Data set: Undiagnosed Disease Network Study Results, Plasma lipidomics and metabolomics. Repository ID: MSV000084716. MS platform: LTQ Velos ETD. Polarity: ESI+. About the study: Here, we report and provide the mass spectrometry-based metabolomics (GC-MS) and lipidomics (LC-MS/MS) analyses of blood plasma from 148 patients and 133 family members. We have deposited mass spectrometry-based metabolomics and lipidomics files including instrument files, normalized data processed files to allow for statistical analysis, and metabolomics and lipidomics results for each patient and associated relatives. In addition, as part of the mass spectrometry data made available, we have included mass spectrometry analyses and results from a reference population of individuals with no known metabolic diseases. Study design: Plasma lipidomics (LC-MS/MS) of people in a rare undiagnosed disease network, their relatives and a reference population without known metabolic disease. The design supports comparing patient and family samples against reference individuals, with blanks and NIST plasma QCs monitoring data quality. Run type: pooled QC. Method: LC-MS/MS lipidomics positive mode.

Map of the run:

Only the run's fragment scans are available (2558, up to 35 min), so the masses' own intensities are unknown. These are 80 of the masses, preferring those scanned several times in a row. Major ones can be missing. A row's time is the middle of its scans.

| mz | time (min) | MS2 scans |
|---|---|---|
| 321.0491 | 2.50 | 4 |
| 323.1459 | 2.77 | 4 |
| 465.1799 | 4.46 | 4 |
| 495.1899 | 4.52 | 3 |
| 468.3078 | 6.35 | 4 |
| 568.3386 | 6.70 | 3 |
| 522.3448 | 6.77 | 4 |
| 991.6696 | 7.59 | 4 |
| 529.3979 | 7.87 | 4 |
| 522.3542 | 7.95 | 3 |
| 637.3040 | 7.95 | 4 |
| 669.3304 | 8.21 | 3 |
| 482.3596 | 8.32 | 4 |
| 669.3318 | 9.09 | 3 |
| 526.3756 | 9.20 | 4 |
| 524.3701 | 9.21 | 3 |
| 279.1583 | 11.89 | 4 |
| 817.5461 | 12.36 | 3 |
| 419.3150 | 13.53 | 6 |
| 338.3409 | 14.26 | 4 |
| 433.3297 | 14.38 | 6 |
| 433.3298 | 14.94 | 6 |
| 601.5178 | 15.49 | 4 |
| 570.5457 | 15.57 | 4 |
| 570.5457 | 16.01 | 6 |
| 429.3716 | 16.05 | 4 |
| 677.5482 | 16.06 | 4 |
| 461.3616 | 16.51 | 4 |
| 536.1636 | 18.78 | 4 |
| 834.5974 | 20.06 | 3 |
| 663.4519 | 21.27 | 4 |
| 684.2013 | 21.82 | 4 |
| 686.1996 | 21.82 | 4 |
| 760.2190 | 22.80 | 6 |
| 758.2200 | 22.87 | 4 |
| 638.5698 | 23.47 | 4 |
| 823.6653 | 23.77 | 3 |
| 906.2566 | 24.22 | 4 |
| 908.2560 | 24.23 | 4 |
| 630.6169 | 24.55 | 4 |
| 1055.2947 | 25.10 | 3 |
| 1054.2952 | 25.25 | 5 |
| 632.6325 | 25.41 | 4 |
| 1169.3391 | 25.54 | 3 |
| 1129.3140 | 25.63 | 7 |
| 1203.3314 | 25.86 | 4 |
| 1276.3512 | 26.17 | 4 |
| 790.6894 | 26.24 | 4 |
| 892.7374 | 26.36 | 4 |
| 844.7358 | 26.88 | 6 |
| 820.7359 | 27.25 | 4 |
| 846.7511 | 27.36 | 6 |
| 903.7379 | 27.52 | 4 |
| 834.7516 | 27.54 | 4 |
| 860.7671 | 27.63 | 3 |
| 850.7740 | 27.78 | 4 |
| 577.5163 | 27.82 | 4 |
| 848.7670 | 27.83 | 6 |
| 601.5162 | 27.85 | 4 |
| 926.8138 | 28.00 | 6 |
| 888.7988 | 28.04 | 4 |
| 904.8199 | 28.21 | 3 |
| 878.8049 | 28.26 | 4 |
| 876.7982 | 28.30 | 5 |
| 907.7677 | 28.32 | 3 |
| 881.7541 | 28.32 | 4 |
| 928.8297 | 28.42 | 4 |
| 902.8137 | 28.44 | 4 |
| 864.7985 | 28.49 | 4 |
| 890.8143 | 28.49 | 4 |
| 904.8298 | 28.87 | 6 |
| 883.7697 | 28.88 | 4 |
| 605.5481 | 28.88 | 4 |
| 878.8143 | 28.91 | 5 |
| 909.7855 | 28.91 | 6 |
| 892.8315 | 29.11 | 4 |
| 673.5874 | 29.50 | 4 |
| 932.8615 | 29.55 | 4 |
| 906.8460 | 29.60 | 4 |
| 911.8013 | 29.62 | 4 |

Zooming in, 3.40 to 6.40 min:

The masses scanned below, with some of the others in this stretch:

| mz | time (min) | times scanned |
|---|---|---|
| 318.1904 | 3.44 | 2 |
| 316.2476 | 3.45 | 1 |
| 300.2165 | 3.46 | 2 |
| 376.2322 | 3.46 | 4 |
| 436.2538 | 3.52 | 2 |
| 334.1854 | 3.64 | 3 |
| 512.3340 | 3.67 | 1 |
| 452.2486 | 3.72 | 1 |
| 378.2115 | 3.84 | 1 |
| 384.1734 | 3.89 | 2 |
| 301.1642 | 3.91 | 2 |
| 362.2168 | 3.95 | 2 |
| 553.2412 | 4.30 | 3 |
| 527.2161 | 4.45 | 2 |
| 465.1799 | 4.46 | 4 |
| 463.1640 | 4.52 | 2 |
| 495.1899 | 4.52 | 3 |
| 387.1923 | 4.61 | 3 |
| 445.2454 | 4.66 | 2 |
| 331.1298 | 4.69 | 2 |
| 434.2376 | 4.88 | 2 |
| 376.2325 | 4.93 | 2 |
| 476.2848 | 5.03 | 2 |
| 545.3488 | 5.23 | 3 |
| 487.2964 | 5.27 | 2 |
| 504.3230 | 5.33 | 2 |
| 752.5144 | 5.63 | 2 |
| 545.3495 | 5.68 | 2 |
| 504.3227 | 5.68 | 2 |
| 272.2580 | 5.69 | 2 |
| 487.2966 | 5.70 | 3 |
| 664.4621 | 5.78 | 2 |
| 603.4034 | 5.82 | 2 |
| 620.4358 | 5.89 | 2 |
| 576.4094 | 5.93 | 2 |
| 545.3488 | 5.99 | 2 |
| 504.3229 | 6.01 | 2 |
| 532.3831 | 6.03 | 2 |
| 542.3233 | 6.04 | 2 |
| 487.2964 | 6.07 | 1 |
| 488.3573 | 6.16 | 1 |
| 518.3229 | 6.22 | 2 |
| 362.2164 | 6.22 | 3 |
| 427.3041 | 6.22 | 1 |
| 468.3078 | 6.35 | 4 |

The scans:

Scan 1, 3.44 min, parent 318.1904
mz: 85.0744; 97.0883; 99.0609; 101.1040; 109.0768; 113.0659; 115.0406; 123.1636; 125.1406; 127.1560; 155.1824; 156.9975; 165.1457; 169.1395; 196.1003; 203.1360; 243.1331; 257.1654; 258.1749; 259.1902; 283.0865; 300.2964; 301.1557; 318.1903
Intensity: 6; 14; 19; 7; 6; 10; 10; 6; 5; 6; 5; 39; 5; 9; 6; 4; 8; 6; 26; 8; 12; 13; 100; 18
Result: The ion is C15H28NO6+. This scan alone may not settle the call. Some main peaks are unassigned, so the spectrum may be mixed.

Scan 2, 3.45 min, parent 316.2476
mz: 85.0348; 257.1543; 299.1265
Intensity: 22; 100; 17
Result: The ion is C17H34NO4+. This scan alone may not settle the call. Some main peaks are unassigned, so the spectrum may be mixed.

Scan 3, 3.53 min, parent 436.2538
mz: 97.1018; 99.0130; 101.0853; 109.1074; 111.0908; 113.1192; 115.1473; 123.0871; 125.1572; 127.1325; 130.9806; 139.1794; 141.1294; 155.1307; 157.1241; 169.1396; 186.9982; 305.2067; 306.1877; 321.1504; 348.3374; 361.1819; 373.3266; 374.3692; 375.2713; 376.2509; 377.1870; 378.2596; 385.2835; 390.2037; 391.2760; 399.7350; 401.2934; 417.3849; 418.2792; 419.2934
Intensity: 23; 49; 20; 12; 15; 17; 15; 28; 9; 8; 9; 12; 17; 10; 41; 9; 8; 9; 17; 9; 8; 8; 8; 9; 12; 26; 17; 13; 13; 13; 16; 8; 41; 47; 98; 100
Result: Small ions: 115.1473 C8H19+, 111.0908 C6H11N2+.

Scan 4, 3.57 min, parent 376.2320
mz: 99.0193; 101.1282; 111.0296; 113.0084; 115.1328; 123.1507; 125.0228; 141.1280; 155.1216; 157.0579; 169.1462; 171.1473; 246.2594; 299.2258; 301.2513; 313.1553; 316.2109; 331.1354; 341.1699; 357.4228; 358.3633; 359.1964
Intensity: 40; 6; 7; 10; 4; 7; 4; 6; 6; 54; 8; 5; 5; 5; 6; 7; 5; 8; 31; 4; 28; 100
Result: Tentative composition C18H34NO7+. This scan alone may not settle the call.

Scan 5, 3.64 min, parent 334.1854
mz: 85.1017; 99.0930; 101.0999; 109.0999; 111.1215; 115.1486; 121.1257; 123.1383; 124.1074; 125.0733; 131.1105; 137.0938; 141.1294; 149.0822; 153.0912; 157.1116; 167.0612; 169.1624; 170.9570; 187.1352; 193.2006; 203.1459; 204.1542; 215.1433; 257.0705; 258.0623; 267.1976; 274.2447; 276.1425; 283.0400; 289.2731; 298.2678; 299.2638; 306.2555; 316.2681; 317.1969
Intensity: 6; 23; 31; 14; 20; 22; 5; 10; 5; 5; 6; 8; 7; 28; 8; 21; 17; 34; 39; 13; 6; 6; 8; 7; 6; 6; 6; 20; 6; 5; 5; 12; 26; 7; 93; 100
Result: The ion is C15H28NO7+. This scan alone may not settle the call. Some main peaks are unassigned, so the spectrum may be mixed.

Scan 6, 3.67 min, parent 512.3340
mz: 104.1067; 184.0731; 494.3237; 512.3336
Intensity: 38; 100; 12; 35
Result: Tentatively the lipid LPC 16:0;O (C24H50NO8P, [M+H]+). (p = 0.99).
Assigned peaks: 104.1067: C5H14NO+ | 184.0731: C5H15NO4P+ | 494.3237: C24H49NO7P+ (H2O lost) | 512.3336: C24H51NO8P+ (precursor)

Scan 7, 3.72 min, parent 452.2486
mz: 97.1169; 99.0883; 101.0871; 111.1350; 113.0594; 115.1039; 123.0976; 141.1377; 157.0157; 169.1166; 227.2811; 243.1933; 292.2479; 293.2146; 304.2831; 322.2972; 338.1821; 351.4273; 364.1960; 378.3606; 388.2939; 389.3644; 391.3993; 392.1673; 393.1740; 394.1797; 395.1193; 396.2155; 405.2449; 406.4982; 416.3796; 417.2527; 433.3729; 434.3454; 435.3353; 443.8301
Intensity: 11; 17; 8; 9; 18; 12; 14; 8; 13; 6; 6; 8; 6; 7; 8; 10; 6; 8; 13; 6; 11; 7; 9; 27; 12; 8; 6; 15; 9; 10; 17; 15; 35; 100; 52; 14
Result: Small ions: 141.1377 C8H17N2+, 113.0594 C6H9O2+.

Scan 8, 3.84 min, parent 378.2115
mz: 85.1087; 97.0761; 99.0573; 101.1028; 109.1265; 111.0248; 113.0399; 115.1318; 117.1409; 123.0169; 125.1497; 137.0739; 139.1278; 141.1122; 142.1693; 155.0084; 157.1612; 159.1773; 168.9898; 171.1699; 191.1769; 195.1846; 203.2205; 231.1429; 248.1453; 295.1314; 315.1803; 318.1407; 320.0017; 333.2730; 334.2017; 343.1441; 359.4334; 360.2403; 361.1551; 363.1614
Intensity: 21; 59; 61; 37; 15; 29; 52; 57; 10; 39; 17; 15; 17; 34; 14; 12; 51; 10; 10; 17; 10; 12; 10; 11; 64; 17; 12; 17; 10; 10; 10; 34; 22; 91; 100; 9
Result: Small ions: 97.0761 C5H9N2+.

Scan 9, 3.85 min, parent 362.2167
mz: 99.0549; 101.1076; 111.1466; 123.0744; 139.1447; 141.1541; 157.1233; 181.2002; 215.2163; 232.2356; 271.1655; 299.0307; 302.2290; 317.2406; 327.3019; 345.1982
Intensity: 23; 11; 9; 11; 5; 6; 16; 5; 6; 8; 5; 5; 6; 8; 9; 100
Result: The ion is C17H32NO7+. This scan alone may not settle the call. Some main peaks are unassigned, so the spectrum may be mixed.

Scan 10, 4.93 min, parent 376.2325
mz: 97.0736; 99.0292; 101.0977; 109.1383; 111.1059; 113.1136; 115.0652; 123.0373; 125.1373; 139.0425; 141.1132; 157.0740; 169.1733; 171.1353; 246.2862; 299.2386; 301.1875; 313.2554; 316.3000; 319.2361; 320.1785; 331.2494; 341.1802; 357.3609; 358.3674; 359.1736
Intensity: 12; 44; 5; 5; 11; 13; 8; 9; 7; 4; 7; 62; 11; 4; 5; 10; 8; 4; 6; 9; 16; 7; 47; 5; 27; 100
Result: Tentative composition C18H34NO7+. This scan alone may not settle the call.

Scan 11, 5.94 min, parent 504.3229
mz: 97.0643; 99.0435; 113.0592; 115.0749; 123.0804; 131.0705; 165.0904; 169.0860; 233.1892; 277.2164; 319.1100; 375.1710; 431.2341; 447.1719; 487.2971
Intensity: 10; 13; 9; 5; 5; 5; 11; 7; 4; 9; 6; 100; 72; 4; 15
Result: Tentative composition C29H47NO4P+. (p = 0.59).
Assigned peaks: 97.0643: C6H9O+ | 123.0804: C8H11O+ | 233.1892: C16H25O+ | 319.1100: C17H20O4P+ (C12H27N lost) | 375.1710: C21H28O4P+ (C8H19N lost) | 431.2341: C25H36O4P+ (C4H11N lost) | 487.2971: C29H44O4P+ (NH3 lost)
Ranked candidates for C29H43O4P [M+NH4]+: CC(C)(C)c1cc2c(c(C(C)(C)C)c1)OP(=O)(O)Oc1c(cc(C(C)(C)C)cc1C(C)(C)C)C2 47% | not listed 53%

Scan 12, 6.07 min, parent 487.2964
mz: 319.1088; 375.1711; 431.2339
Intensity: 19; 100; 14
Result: Tentatively CC(C)(C)c1cc2c(c(C(C)(C)C)c1)OP(=O)(O)Oc1c(cc(C(C)(C)C)cc1C(C)(C)C)C2 (C29H43O4P, [M+H]+). (p = 0.54).
Assigned peaks: 319.1088: C17H20O4P+ (C12H24 lost) | 375.1711: C21H28O4P+ (C8H16 lost) | 431.2339: C25H36O4P+ (C4H8 lost)
Ranked candidates for C29H43O4P [M+H]+: CC(C)(C)c1cc2c(c(C(C)(C)C)c1)OP(=O)(O)Oc1c(cc(C(C)(C)C)cc1C(C)(C)C)C2 54% | CC(C)(C)c1ccc2c(C(C)(C)C)c1Cc1c(C(C)(C)C)ccc(c1C(C)(C)C)OP(=O)(O)O2 4% | COP1(=O)Oc2c(cc(C(C)(C)C)cc2C(C)(C)C)-c2cc(C(C)(C)C)cc(C(C)(C)C)c2O1 4% | CC(C)(C)c1cc2c(c(C(C)(C)C)c1)Cc1c(cc(C(C)(C)C)cc1C(C)(C)C)OP(=O)(O)O2 4% | not listed 34%

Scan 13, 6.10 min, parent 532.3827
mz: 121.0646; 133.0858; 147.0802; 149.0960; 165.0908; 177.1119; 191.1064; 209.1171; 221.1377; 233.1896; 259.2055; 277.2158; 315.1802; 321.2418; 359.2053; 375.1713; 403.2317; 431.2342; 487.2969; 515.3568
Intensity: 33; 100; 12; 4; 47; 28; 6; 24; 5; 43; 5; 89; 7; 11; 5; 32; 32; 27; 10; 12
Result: Likely CC(C)(C)CC(C)(C)c1ccc(OCCOCCOCCOCCOCCOCCOCCO)cc1 (C28H50O8, [M+NH4]+). (p = 0.73).
Assigned peaks: 121.0646: C8H9O+ | 147.0802: C10H11O+ | 149.0960: C10H13O+ | 165.0908: C10H13O2+ | 191.1064: C12H15O2+ | 209.1171: C12H17O3+ | 233.1896: C16H25O+ from *CCOc1ccc(C(C)(C)CC(C)(C)C)cc1 | 259.2055: C18H27O+ | 277.2158: C18H29O2+ from *CCOCCOc1ccc(C(C)(C)CC(C)(C)C)cc1 | 315.1802: C16H27O6+ | 359.2053: C18H31O7+ (C10H23NO lost) | 403.2317: C20H35O8+ from *c1ccc(OCCOCCOCCOCCOCCOCCOCCO)cc1 | 515.3568: C28H51O8+ (NH3 lost)
Ranked candidates for C28H50O8 [M+NH4]+: CC(C)(C)CC(C)(C)c1ccc(OCCOCCOCCOCCOCCOCCOCCO)cc1 73% | not listed 27%

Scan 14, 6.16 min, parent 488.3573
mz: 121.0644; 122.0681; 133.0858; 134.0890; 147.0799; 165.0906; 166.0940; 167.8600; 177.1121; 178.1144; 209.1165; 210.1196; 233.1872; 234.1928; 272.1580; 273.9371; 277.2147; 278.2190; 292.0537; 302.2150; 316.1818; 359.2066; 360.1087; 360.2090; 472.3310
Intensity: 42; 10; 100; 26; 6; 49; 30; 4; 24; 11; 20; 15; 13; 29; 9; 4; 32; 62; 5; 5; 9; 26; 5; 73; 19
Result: Tentatively CC(C)(C)CC(C)(C)c1ccc(OCCOCCOCCOCCOCCOCCO)cc1 (C26H46O7, [M+NH4]+).

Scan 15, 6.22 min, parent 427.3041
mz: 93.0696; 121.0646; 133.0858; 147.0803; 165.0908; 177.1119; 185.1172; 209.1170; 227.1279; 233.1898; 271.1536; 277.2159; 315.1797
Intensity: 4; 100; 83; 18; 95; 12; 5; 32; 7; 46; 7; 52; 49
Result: Tentatively CC(C)(C)CC(C)(C)c1ccc(OCCOCCOCCOCCOCCO)cc1 (C24H42O6, [M+H]+). (p = 0.69). Class: Benzene and substituted derivatives.
Assigned peaks: 93.0696: C7H9+ | 121.0646: C8H9O+ | 147.0803: C10H11O+ | 165.0908: C10H13O2+ | 185.1172: C10H17O3+ | 209.1170: C12H17O3+ | 227.1279: C12H19O4+ | 233.1898: C16H25O+ (C8H18O5 lost) | 271.1536: C14H23O5+ (C10H20O lost) | 277.2159: C18H29O2+ (C6H14O4 lost) | 315.1797: C16H27O6+ (C8H16 lost)
Ranked candidates for C24H42O6 [M+H]+: CC(C)(C)CC(C)(C)c1ccc(OCCOCCOCCOCCOCCO)cc1 69% | CCCCCC(C)(C)c1ccc(OCCOCCOCCOCCOCCO)cc1 4% | not listed 27%

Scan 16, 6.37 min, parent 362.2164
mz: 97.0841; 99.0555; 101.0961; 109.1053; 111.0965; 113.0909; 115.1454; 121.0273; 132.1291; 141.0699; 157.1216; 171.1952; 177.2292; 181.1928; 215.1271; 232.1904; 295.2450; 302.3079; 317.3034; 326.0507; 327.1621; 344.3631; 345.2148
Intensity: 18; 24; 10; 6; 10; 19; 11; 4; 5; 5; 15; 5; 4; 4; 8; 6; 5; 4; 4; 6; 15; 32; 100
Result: The ion is C17H32NO7+. This scan alone may not settle the call. (p = 0.95).
Assigned peaks: 101.0961: C6H13O+ | 121.0273: C7H5O2+ | 141.0699: C11H9+ | 157.1216: C9H17O2+ | 215.1271: C11H19O4+ (C6H13NO3 lost) | 232.1904: C12H26NO3+ (C5H6O4 lost)

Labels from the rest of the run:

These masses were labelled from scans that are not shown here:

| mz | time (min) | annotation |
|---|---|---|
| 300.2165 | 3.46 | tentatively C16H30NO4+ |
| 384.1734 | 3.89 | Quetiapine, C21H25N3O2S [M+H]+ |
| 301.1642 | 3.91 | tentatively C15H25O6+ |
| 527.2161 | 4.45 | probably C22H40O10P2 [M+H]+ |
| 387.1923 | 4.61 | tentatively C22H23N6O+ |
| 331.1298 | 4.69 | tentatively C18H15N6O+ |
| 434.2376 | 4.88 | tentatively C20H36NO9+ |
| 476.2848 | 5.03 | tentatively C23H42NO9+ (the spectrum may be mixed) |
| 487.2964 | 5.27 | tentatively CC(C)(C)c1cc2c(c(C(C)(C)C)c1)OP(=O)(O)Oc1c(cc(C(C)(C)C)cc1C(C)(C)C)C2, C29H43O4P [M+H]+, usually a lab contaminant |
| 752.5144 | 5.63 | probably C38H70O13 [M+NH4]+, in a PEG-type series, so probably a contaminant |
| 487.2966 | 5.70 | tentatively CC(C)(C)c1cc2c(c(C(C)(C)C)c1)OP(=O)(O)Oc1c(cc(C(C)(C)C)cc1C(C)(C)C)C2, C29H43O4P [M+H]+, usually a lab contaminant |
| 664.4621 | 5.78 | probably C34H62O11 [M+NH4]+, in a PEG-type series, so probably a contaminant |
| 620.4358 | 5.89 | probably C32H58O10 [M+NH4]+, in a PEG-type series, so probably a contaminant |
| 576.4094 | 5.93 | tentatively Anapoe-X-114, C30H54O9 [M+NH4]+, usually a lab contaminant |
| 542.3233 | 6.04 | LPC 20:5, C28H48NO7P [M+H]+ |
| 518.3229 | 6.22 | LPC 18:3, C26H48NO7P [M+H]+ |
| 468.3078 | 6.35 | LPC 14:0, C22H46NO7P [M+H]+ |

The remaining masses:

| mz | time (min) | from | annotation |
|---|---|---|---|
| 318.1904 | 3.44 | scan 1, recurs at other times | probably C15H28NO6+ (the spectrum may be mixed) (perhaps background, or a peak's tail) |
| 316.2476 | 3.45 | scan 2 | probably C17H34NO4+ (the spectrum may be mixed) |
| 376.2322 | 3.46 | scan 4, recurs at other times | tentatively C18H34NO7+ (perhaps background, or a peak's tail) |
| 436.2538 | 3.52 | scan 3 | unknown |
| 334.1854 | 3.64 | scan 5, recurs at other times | probably C15H28NO7+ (the spectrum may be mixed) (perhaps background, or a peak's tail) |
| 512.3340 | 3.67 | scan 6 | tentatively LPC 16:0;O, C24H50NO8P [M+H]+ |
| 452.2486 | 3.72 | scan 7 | unknown |
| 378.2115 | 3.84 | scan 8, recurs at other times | unknown (perhaps background, or a peak's tail) |
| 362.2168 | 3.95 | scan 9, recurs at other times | probably C17H32NO7+ (the spectrum may be mixed) (perhaps background, or a peak's tail) |
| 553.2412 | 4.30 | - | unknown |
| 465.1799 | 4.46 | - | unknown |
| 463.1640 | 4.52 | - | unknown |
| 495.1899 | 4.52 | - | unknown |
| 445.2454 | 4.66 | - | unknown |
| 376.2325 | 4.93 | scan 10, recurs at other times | tentatively C18H34NO7+ (perhaps background, or a peak's tail) |
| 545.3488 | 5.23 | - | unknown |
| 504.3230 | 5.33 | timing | probably [M+NH4]+ of the molecule that gives 487.2964 (C29H43O4P), usually a lab contaminant |
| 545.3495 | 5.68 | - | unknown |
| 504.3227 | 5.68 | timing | probably [M+NH4]+ of the molecule that gives 487.2966 (C29H43O4P), usually a lab contaminant |
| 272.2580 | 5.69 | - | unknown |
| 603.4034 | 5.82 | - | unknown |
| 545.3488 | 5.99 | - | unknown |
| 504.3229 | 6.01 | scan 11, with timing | probably [M+NH4]+ of the molecule that gives 487.2964 (C29H43O4P), usually a lab contaminant |
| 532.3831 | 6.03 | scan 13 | likely CC(C)(C)CC(C)(C)c1ccc(OCCOCCOCCOCCOCCOCCOCCO)cc1, C28H50O8 [M+NH4]+, usually a lab contaminant |
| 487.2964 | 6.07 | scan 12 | tentatively CC(C)(C)c1cc2c(c(C(C)(C)C)c1)OP(=O)(O)Oc1c(cc(C(C)(C)C)cc1C(C)(C)C)C2, C29H43O4P [M+H]+, usually a lab contaminant |
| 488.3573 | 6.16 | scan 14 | tentatively CC(C)(C)CC(C)(C)c1ccc(OCCOCCOCCOCCOCCOCCO)cc1, C26H46O7 [M+NH4]+, usually a lab contaminant |
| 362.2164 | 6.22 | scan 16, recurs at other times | probably C17H32NO7+ (perhaps background, or a peak's tail) |
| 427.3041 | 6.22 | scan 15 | tentatively CC(C)(C)CC(C)(C)c1ccc(OCCOCCOCCOCCOCCO)cc1, C24H42O6 [M+H]+, usually a lab contaminant |

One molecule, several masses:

- At 5.27 min, 2 masses probably come from one molecule, tentatively CC(C)(C)c1cc2c(c(C(C)(C)C)c1)OP(=O)(O)Oc1c(cc(C(C)(C)C)cc1C(C)(C)C)C2 (C29H43O4P), usually a lab contaminant: 487.2964 [M+H]+ and 504.3230 [M+NH4]+.
- At 5.70 min, 2 masses probably come from one molecule, tentatively CC(C)(C)c1cc2c(c(C(C)(C)C)c1)OP(=O)(O)Oc1c(cc(C(C)(C)C)cc1C(C)(C)C)C2 (C29H43O4P), usually a lab contaminant: 487.2966 [M+H]+ and 504.3227 [M+NH4]+.
- At 6.07 min, 2 masses probably come from one molecule, tentatively CC(C)(C)c1cc2c(c(C(C)(C)C)c1)OP(=O)(O)Oc1c(cc(C(C)(C)C)cc1C(C)(C)C)C2 (C29H43O4P), usually a lab contaminant: 487.2964 [M+H]+ and 504.3229 [M+NH4]+.